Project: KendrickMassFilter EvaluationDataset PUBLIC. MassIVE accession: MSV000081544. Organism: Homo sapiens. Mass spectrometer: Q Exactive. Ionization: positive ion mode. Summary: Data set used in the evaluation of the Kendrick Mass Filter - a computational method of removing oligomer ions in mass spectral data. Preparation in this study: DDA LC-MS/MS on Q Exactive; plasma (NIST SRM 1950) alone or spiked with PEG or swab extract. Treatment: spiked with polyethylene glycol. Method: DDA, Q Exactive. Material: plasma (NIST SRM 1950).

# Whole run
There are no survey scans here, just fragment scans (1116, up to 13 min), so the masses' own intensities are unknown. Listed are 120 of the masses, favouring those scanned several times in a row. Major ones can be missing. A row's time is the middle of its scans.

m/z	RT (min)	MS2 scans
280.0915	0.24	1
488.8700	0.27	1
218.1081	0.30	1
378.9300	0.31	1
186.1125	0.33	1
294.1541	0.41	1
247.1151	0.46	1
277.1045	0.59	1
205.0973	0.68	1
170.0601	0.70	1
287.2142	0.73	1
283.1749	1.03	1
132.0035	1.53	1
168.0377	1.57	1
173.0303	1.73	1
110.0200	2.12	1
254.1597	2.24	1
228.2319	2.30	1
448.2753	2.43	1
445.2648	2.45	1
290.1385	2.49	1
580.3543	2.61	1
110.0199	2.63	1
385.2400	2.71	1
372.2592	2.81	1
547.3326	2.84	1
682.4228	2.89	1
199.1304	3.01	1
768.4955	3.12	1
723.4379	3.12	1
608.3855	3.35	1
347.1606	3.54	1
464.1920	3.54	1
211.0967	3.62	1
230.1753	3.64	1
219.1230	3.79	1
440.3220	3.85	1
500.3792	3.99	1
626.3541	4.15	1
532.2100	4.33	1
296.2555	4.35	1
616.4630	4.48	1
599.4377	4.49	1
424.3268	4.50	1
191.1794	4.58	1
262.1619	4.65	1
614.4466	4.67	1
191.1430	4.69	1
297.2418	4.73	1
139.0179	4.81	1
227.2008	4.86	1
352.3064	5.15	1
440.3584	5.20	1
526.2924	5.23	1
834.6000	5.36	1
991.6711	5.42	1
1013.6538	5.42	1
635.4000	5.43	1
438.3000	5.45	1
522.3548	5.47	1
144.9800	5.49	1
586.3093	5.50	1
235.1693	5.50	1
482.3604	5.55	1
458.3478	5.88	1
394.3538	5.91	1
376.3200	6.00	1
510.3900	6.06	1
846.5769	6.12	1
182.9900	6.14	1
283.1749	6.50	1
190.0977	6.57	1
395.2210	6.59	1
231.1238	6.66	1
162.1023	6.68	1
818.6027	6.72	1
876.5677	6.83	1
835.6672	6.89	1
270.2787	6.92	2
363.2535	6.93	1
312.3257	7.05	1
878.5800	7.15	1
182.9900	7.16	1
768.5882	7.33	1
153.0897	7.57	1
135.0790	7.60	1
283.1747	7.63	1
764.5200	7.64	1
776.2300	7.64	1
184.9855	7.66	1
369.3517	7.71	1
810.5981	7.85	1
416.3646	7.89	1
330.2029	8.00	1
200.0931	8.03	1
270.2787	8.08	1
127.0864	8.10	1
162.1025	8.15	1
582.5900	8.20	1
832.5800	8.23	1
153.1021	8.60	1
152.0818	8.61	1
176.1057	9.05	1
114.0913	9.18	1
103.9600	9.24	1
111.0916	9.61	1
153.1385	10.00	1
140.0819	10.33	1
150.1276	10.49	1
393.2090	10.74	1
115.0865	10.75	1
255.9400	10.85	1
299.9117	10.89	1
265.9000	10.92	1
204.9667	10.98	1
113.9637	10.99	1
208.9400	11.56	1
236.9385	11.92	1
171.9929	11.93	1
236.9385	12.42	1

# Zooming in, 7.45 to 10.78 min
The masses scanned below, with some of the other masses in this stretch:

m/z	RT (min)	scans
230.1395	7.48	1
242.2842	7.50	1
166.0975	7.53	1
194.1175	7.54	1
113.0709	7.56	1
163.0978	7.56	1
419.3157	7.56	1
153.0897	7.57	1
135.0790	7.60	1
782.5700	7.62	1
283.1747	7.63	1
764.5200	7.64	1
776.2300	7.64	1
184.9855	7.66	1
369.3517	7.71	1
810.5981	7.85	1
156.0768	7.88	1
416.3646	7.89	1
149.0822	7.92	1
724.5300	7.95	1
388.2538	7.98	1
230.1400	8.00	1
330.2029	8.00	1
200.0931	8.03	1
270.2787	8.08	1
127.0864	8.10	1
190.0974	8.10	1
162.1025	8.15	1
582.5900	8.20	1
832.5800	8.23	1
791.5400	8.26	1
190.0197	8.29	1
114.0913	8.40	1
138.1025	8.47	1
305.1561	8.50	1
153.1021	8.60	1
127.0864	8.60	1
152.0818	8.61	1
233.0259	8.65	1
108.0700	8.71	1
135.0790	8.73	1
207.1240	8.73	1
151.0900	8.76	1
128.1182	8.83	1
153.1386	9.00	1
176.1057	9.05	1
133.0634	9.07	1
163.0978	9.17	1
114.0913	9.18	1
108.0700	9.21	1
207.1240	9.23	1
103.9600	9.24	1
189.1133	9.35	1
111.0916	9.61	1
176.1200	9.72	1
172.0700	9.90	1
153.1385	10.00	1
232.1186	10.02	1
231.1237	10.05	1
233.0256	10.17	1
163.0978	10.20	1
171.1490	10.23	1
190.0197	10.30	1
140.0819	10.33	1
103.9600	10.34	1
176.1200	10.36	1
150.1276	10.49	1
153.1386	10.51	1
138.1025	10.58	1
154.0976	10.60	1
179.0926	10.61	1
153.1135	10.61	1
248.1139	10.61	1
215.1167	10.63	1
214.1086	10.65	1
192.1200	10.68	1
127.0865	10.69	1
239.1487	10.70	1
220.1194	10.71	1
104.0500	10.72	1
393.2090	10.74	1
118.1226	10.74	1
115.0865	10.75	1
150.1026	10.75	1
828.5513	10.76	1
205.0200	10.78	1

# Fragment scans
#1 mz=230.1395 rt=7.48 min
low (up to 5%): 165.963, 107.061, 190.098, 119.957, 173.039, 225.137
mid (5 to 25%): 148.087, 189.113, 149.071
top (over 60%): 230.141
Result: The ion is C12H16N5+. Estimated probability 0.94.
Assigned peaks: 230.141 precursor | 189.113 C10H13N4+ loss of C2H3N | 148.087 C8H10N3+ loss of C4H6N2 | 107.061 C6H7N2+

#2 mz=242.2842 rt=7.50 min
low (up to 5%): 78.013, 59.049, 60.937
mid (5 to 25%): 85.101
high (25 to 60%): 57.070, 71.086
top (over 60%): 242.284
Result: The ion is C16H36N+. Estimated probability 1.00. Class: Organonitrogen compounds.
Assigned peaks: 242.284 precursor | 85.101 C6H13+ | 71.086 C5H11+ | 57.070 C4H9+

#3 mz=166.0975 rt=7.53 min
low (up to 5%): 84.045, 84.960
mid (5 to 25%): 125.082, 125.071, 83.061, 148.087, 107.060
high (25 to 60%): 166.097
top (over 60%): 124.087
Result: The ion is C8H12N3O+. Estimated probability 0.99.
Assigned peaks: 166.097 precursor | 148.087 C8H10N3+ loss of H2O | 125.071 C6H9N2O+ loss of C2H3N | 124.087 C6H10N3+ loss of C2H2O | 107.060 C6H7N2+ loss of C2H5NO | 84.045 C4H6NO+ loss of C4H6N2 | 83.061 C4H7N2+ loss of C4H5NO

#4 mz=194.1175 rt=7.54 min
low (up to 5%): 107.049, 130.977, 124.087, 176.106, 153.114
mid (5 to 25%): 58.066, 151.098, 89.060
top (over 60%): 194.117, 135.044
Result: The ion is C11H16NO2+. Estimated probability 1.00.
Structure candidates for C11H16NO2 [M]+, most likely first: (4-carboxyphenyl)methyl-trimethylazanium, C[N+](C)(C)Cc1ccc(C(=O)O)cc1 0.35 | other 0.65
Assigned peaks: 194.117 precursor | 135.044 C8H7O2+ loss of C3H9N | 107.049 C7H7O+ loss of C4H9NO | 58.066 C3H8N+

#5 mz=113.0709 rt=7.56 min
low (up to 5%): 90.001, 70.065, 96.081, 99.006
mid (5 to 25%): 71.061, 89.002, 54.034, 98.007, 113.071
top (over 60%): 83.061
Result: The ion is C5H9N2O+. Estimated probability 1.00.
Structure candidates for C5H8N2O [M+H]+, most likely first: 2H-pyrimidin-1-ylmethanol, OCN1C=CC=NC1 0.14 | N#CCCN1COC1 (in silico) 0.03 | other 0.83
Assigned peaks: 113.071 precursor | 83.061 C4H7N2+ loss of CH2O | 71.061 C3H7N2+ loss of C2H2O | 54.034 C3H4N+ loss of C2H5NO

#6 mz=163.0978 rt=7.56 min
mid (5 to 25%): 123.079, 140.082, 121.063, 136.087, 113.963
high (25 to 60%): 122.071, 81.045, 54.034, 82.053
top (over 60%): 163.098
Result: The ion is C8H11N4+. Estimated probability 1.00.
Assigned peaks: 163.098 precursor | 136.087 C7H10N3+ loss of HCN | 123.079 C6H9N3+• | 122.071 C6H8N3+ loss of C2H3N | 121.063 C6H7N3+• | 81.045 C4H5N2+ loss of C4H6N2 | 54.034 C3H4N+

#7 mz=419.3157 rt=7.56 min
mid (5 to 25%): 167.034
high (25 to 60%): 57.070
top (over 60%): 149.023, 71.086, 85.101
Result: Formula only (level 4): C26H42O4, [M+H]+.
Assigned peaks: 167.034 C8H7O4+ | 149.023 C8H5O3+ | 85.101 C6H13+ | 71.086 C5H11+ | 57.070 C4H9+

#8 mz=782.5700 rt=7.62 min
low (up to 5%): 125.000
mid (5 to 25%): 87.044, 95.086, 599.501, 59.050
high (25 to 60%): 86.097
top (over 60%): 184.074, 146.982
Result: The ion is C42H82NNaO8P+. Estimated probability 0.95. Class: Glycerophospholipids.
Assigned peaks: 599.501 C37H68NaO4+ | 146.982 C2H5NaO4P+ | 95.086 C7H11+ | 87.044 C4H7O2+ | 86.097 C5H12N+ | 59.050 C3H7O+

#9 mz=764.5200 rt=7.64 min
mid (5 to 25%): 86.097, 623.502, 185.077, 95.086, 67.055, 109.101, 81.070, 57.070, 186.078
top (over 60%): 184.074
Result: Ion formula probably C43H75NO8P+. Estimated probability 0.76. Class: Glycerophospholipids.
Assigned peaks: 184.074 C5H15NO4P+ | 109.101 C8H13+ | 95.086 C7H11+ | 86.097 C5H12N+ | 81.070 C6H9+ | 67.055 C5H7+ | 57.070 C4H9+

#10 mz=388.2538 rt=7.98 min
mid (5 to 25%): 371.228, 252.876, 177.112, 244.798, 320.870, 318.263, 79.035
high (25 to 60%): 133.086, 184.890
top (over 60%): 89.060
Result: Octaethylene glycol, OCCOCCOCCOCCOCCOCCOCCOCCO or a close isomer (C16H34O9, [M+NH4]+). Estimated probability 0.92. Class: Organooxygen compounds.
Structure candidates for C16H34O9 [M+NH4]+, most likely first: Octaethylene glycol, OCCOCCOCCOCCOCCOCCOCCOCCO 0.45 | other 0.55
Assigned peaks: 371.228 C16H35O9+ loss of NH3 | 177.112 C8H17O4+ | 133.086 C6H13O3+ | 89.060 C4H9O2+

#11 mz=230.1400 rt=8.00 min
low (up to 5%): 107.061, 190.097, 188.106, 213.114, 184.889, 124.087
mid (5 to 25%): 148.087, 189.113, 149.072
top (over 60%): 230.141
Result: The ion is C12H16N5+. Estimated probability 0.94.
Assigned peaks: 230.141 precursor | 213.114 C12H13N4+ loss of NH3 | 189.113 C10H13N4+ loss of C2H3N | 188.106 C10H12N4+• | 148.087 C8H10N3+ loss of C4H6N2 | 124.087 C6H10N3+ | 107.061 C6H7N2+

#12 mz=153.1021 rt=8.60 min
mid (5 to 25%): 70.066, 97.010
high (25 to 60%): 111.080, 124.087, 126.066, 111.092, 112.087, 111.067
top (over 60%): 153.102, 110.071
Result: Ion formula probably C8H13N2O+.

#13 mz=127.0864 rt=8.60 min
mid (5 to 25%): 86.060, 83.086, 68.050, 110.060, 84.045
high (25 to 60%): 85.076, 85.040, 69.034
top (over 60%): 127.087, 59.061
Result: The ion is C6H11N2O+. Estimated probability 1.00.
Assigned peaks: 127.087 precursor | 110.060 C6H8NO+ loss of NH3 | 86.060 C4H8NO+ loss of C2H3N | 85.076 C4H9N2+ loss of C2H2O | 85.040 C3H5N2O+ loss of C3H6 | 84.045 C4H6NO+ loss of C2H5N | 69.034 C4H5O+ loss of C2H6N2 | 68.050 C4H6N+ loss of C2H5NO | 59.061 C2H7N2+ loss of C4H4O

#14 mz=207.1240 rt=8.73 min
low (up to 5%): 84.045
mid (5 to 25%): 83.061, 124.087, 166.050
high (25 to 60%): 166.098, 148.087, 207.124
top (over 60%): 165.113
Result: The ion is C10H15N4O+. Estimated probability 0.95.
Assigned peaks: 207.124 precursor | 166.098 C8H12N3O+ loss of C2H3N | 165.113 C8H13N4+ loss of C2H2O | 148.087 C8H10N3+ loss of C2H5NO | 124.087 C6H10N3+ loss of C4H5NO | 83.061 C4H7N2+

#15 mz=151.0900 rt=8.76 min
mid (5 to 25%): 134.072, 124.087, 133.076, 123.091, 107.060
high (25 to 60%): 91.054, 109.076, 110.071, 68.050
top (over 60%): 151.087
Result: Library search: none. No formula scored well.

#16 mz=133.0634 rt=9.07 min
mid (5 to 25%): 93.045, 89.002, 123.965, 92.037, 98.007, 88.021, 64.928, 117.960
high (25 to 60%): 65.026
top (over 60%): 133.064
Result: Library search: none. No formula scored well. Small ions: 93.045 C5H5N2+.

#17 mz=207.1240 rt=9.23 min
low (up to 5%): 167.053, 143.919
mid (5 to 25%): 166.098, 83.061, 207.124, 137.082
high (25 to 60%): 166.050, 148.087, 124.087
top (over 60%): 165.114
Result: Ion C10H15N4O+, likely [M+H]+ of C10H14N4O; structure open. Estimated probability 0.78.
Assigned peaks: 207.124 precursor | 166.098 C8H12N3O+ loss of C2H3N | 165.114 C8H13N4+ loss of C2H2O | 148.087 C8H10N3+ loss of C2H5NO | 137.082 C6H9N4+ loss of C4H6O | 124.087 C6H10N3+ loss of C4H5NO | 83.061 C4H7N2+

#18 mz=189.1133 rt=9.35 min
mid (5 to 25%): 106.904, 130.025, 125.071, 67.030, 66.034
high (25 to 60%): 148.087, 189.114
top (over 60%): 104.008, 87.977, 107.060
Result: Ion formula probably C10H13N4+. Another ion of the same compound would help confirm this. Much of the strong signal is not assigned to this ion.

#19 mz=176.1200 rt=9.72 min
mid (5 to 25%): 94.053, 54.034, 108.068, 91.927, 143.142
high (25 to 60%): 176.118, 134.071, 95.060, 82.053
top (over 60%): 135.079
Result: Ion C10H14N3+, likely [M+H]+ of C10H13N3; structure open. Estimated probability 0.89.
Assigned peaks: 176.118 precursor | 135.079 C7H9N3+• | 134.071 C7H8N3+ loss of C3H6 | 95.060 C5H7N2+ loss of C5H7N | 94.053 C5H6N2+• | 54.034 C3H4N+

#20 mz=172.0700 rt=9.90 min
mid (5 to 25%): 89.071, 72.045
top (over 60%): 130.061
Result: Ion C6H10N3O3+, likely [M+H]+ of C6H9N3O3; structure open. Estimated probability 0.89.
Assigned peaks: 130.061 C4H8N3O2+ loss of C2H2O | 89.071 C3H9N2O+ loss of C3HNO2 | 72.045 C3H6NO+

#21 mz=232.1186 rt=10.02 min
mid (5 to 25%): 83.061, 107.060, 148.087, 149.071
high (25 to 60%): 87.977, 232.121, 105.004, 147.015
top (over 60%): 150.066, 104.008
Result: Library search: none. No formula scored well. Small ions: 148.087 C8H10N3+, 107.060 C6H7N2+, 83.061 C4H7N2+.

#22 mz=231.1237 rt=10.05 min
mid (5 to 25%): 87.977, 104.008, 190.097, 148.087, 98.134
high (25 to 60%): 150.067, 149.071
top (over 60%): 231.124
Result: Ion formula probably C12H15N4O+. Estimated probability 0.51.
Assigned peaks: 231.124 precursor | 190.097 C10H12N3O+ loss of C2H3N | 150.067 C7H8N3O+ loss of C5H7N | 149.071 C8H9N2O+ loss of C4H6N2 | 148.087 C8H10N3+ loss of C4H5NO

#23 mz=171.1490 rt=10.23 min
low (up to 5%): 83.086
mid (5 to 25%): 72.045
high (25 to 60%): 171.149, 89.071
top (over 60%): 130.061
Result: Ion C9H19N2O+, likely [M+H]+ of C9H18N2O; structure open. Much of the strong signal is not assigned to this ion.

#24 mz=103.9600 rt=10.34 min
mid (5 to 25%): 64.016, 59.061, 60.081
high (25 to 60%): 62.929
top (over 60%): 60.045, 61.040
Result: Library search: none. No formula scored well.

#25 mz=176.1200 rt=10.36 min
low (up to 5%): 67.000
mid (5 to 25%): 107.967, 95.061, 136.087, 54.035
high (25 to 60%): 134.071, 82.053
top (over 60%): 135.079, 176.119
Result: Ion C10H14N3+, likely [M+H]+ of C10H13N3; structure open. Estimated probability 0.90.
Assigned peaks: 176.119 precursor | 136.087 C7H10N3+ loss of C3H4 | 135.079 C7H9N3+• | 134.071 C7H8N3+ loss of C3H6 | 95.061 C5H7N2+ loss of C5H7N | 54.035 C3H4N+

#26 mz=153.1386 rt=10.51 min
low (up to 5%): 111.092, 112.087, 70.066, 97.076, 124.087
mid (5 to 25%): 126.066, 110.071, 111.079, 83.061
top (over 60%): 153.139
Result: Ion formula probably C9H17N2+. Another ion of the same compound would help confirm this.

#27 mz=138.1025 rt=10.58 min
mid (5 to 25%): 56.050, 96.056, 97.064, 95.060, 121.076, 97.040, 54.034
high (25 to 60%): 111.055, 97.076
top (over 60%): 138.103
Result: The ion is C7H12N3+. Estimated probability 1.00.
Assigned peaks: 138.103 precursor | 121.076 C7H9N2+ loss of NH3 | 97.076 C5H9N2+ loss of C2H3N | 96.056 C4H6N3+ loss of C3H6 | 95.060 C5H7N2+ loss of C2H5N | 56.050 C3H6N+ loss of C4H6N2 | 54.034 C3H4N+ loss of C4H8N2

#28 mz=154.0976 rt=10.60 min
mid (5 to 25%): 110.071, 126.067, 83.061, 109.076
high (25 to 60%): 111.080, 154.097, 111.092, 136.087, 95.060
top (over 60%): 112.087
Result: Tentatively N-Acetylhistamine, CC(=O)NCCc1c[nH]cn1 (C7H11N3O, [M+H]+). Estimated probability 0.56.
Structure candidates for C7H11N3O [M+H]+, most likely first: N-Acetylhistamine, CC(=O)NCCc1c[nH]cn1 0.56 | other 0.44
Assigned peaks: 154.097 precursor | 136.087 C7H10N3+ loss of H2O | 126.067 C5H8N3O+ loss of C2H4 | 112.087 C5H10N3+ loss of C2H2O | 111.092 C6H11N2+ loss of HNCO | 110.071 C5H8N3+ loss of C2H4O | 109.076 C6H9N2+ loss of CH3NO | 95.060 C5H7N2+ loss of C2H5NO | 83.061 C4H7N2+ loss of C3H5NO

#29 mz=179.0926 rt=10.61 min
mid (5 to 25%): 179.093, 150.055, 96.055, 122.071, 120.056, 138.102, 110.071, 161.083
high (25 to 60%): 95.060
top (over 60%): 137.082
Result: Ion C8H11N4O+, likely [M+H]+ of C8H10N4O; structure open. Estimated probability 0.88.
Assigned peaks: 179.093 precursor | 161.083 C8H9N4+ loss of H2O | 137.082 C6H9N4+ loss of C2H2O | 122.071 C6H8N3+ loss of C2H3NO | 120.056 C6H6N3+ loss of C2H5NO | 110.071 C5H8N3+ loss of C3H3NO | 96.055 C4H6N3+ loss of C4H5NO | 95.060 C5H7N2+ loss of C3H4N2O

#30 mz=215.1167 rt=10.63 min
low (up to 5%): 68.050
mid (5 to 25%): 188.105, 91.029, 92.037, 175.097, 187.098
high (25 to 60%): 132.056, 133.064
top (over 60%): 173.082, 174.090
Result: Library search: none. No formula scored well. Neutral losses: HCN to 188.105. Small ions: 173.082 C9H9N4+, 91.029 C5H3N2+.

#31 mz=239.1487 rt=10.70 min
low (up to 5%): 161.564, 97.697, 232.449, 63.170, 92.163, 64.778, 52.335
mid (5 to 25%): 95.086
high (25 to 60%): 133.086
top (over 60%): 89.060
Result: Likely pentaethylene glycol, OCCOCCOCCOCCOCCO (C10H22O6, [M+H]+). Estimated probability 0.90. Class: Organooxygen compounds.
Structure candidates for C10H22O6 [M+H]+, most likely first: pentaethylene glycol, OCCOCCOCCOCCOCCO 0.90 | other 0.10
Assigned peaks: 133.086 C6H13O3+ (piece *CCOCCOCCO) | 95.086 C7H11+ | 89.060 C4H9O2+ (piece *CCOCCO)

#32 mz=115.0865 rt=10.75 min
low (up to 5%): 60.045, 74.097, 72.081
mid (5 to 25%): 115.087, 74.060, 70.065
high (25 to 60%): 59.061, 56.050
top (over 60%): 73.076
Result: Ion C5H11N2O+, likely [M+H]+ of C5H10N2O; structure open. Estimated probability 0.90.
Structure candidates for C5H10N2O [M+H]+, most likely first: N-(1-aminopropylidene)acetamide, CCC(N)=NC(C)=O 0.12 | N-ethanimidoyl-N-methylacetamide, CC(=N)N(C)C(C)=O 0.05 | other 0.83
Assigned peaks: 115.087 precursor | 74.060 C3H8NO+ loss of C2H3N | 73.076 C3H9N2+ loss of C2H2O | 70.065 C4H8N+ loss of CH3NO | 60.045 C2H6NO+ loss of C3H5N | 59.061 C2H7N2+ loss of C3H4O | 56.050 C3H6N+ loss of C2H5NO

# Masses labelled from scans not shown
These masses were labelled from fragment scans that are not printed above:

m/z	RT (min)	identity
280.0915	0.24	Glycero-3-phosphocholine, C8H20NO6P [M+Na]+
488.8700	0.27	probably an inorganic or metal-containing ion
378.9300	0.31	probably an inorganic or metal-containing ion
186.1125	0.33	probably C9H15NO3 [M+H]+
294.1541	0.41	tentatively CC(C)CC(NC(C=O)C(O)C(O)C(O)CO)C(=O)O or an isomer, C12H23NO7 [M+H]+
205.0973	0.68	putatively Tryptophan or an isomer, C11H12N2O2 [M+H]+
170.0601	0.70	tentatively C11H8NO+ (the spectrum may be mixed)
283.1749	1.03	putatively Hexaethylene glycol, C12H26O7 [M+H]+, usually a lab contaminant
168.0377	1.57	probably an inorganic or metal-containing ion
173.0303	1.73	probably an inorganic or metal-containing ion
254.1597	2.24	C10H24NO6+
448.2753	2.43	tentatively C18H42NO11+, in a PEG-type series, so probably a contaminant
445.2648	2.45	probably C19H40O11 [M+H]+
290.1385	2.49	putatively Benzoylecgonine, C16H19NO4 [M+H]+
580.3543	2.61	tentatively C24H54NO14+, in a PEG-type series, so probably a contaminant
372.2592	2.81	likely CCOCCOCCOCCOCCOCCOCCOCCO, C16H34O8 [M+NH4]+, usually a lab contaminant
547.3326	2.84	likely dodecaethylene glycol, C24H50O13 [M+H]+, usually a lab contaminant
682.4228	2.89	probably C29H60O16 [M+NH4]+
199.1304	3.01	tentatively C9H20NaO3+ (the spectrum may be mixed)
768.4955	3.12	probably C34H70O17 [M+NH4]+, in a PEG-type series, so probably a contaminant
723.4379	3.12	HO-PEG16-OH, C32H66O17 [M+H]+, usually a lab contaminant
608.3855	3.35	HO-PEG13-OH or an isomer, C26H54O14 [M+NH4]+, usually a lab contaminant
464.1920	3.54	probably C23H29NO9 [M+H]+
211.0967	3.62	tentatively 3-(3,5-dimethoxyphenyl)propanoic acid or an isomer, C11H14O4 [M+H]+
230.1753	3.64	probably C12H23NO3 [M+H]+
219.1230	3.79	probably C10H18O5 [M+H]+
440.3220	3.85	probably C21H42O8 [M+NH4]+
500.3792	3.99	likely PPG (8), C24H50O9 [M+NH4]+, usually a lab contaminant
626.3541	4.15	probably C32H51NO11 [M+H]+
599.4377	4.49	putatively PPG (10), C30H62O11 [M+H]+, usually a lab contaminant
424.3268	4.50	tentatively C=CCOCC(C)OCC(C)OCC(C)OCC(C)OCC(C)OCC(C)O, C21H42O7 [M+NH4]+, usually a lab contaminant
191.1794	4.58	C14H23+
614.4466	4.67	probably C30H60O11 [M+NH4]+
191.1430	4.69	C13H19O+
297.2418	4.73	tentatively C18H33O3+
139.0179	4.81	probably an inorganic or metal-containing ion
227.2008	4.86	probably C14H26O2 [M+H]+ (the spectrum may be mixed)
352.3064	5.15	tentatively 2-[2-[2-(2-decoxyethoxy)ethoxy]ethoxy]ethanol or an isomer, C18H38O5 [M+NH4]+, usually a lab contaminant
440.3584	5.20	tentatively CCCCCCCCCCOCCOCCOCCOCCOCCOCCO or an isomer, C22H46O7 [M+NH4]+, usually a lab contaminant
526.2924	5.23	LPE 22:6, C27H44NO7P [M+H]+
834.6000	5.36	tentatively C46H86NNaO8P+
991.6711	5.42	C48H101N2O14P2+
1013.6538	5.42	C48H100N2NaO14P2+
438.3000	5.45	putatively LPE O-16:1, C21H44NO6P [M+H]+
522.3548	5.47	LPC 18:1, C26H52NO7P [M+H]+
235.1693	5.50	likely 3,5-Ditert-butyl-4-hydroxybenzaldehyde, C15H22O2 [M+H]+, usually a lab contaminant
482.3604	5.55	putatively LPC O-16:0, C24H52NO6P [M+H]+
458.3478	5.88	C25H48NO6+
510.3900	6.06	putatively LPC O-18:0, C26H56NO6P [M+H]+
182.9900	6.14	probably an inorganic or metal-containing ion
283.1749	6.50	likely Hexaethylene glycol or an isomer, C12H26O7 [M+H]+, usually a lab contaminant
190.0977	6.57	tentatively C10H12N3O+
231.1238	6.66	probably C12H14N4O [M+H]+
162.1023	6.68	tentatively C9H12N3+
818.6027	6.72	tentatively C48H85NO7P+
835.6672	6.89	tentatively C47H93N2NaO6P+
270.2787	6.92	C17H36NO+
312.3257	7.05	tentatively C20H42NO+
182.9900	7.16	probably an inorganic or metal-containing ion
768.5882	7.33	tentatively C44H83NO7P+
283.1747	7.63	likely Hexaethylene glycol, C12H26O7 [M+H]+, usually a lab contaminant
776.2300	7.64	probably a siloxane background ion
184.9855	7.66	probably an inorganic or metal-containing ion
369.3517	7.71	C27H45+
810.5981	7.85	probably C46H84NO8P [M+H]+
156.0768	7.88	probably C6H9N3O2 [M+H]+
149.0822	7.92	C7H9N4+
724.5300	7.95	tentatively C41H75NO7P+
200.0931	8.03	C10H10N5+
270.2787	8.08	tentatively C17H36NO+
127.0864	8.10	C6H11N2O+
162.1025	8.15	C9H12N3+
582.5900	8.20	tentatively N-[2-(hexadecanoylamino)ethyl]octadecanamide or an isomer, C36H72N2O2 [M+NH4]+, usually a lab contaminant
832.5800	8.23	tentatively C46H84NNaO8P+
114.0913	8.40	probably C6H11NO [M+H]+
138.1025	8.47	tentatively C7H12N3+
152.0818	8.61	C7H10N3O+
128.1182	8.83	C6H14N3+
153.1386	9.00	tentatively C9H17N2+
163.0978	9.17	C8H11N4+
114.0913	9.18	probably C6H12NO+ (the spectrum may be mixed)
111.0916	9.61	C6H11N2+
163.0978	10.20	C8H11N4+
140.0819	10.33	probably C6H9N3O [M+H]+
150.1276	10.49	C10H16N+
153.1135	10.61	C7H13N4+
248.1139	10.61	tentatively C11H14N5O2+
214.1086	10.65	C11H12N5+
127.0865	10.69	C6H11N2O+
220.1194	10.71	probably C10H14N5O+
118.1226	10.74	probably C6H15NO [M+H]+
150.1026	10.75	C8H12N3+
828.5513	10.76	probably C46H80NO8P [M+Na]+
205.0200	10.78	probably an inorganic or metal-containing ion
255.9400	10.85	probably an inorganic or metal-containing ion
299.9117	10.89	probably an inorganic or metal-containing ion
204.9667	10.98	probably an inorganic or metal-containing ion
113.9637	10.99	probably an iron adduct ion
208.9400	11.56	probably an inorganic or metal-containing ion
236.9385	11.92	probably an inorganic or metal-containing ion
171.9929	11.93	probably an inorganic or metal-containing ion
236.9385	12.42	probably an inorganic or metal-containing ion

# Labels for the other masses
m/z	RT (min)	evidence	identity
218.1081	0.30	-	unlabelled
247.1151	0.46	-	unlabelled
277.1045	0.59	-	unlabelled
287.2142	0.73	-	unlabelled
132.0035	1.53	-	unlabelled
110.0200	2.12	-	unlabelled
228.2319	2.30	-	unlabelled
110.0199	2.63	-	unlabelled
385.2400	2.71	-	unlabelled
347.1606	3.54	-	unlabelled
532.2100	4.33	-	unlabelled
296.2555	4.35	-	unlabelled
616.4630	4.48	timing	probably [M+NH4]+ of the molecule that gives 599.4377 (putatively PPG (10)), usually a lab contaminant
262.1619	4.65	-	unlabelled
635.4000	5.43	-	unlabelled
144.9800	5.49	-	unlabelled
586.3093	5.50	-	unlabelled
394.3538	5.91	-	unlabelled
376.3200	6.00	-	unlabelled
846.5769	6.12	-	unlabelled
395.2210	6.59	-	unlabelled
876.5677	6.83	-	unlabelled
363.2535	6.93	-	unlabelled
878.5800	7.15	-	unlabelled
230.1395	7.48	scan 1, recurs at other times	C12H16N5+ (perhaps background, or a peak's tail)
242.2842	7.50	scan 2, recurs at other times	C16H36N+ (perhaps background, or a peak's tail)
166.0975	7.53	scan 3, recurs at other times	C8H12N3O+ (perhaps background, or a peak's tail)
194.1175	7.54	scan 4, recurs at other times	C11H16NO2+ (perhaps background, or a peak's tail)
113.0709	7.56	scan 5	C5H9N2O+
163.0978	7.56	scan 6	C8H11N4+
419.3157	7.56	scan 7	probably C26H42O4 [M+H]+
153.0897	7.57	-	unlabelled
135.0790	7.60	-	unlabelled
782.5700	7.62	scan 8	C42H82NNaO8P+
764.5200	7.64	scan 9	tentatively C43H75NO8P+
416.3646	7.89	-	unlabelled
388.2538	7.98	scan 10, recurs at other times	Octaethylene glycol or an isomer, C16H34O9 [M+NH4]+, usually a lab contaminant (perhaps background, or a peak's tail)
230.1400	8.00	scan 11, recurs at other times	C12H16N5+ (perhaps background, or a peak's tail)
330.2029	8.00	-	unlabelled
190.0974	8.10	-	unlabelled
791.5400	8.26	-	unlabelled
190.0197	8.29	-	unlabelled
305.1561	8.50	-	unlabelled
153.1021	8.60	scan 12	tentatively C8H13N2O+
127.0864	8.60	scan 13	C6H11N2O+
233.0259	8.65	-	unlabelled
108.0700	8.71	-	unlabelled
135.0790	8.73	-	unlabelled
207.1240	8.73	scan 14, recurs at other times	C10H15N4O+ (perhaps background, or a peak's tail)
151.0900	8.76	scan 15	unlabelled
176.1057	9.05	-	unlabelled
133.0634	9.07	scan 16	unlabelled
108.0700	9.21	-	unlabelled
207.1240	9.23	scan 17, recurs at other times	probably C10H14N4O [M+H]+ (perhaps background, or a peak's tail)
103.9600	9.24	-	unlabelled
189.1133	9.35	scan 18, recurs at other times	tentatively C10H13N4+ (the spectrum may be mixed) (perhaps background, or a peak's tail)
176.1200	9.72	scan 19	probably C10H13N3 [M+H]+
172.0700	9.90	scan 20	probably C6H9N3O3 [M+H]+
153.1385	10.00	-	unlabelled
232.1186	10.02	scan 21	unlabelled
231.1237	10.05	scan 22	tentatively C12H15N4O+
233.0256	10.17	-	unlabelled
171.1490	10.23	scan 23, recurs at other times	probably C9H18N2O [M+H]+ (the spectrum may be mixed) (perhaps background, or a peak's tail)
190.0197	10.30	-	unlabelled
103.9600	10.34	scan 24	unlabelled
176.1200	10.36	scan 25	probably C10H13N3 [M+H]+
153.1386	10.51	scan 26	tentatively C9H17N2+
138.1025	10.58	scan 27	C7H12N3+
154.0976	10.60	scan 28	tentatively N-Acetylhistamine, C7H11N3O [M+H]+
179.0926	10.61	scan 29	probably C8H10N4O [M+H]+
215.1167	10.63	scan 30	unlabelled
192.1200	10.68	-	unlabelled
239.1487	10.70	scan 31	likely pentaethylene glycol, C10H22O6 [M+H]+, usually a lab contaminant
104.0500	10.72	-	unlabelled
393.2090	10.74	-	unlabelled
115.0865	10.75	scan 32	probably C5H10N2O [M+H]+
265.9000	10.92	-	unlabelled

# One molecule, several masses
- At 4.49 min, 2 masses probably come from one molecule, putatively PPG (10) (C30H62O11), usually a lab contaminant: 599.4377 [M+H]+ and 616.4630 [M+NH4]+.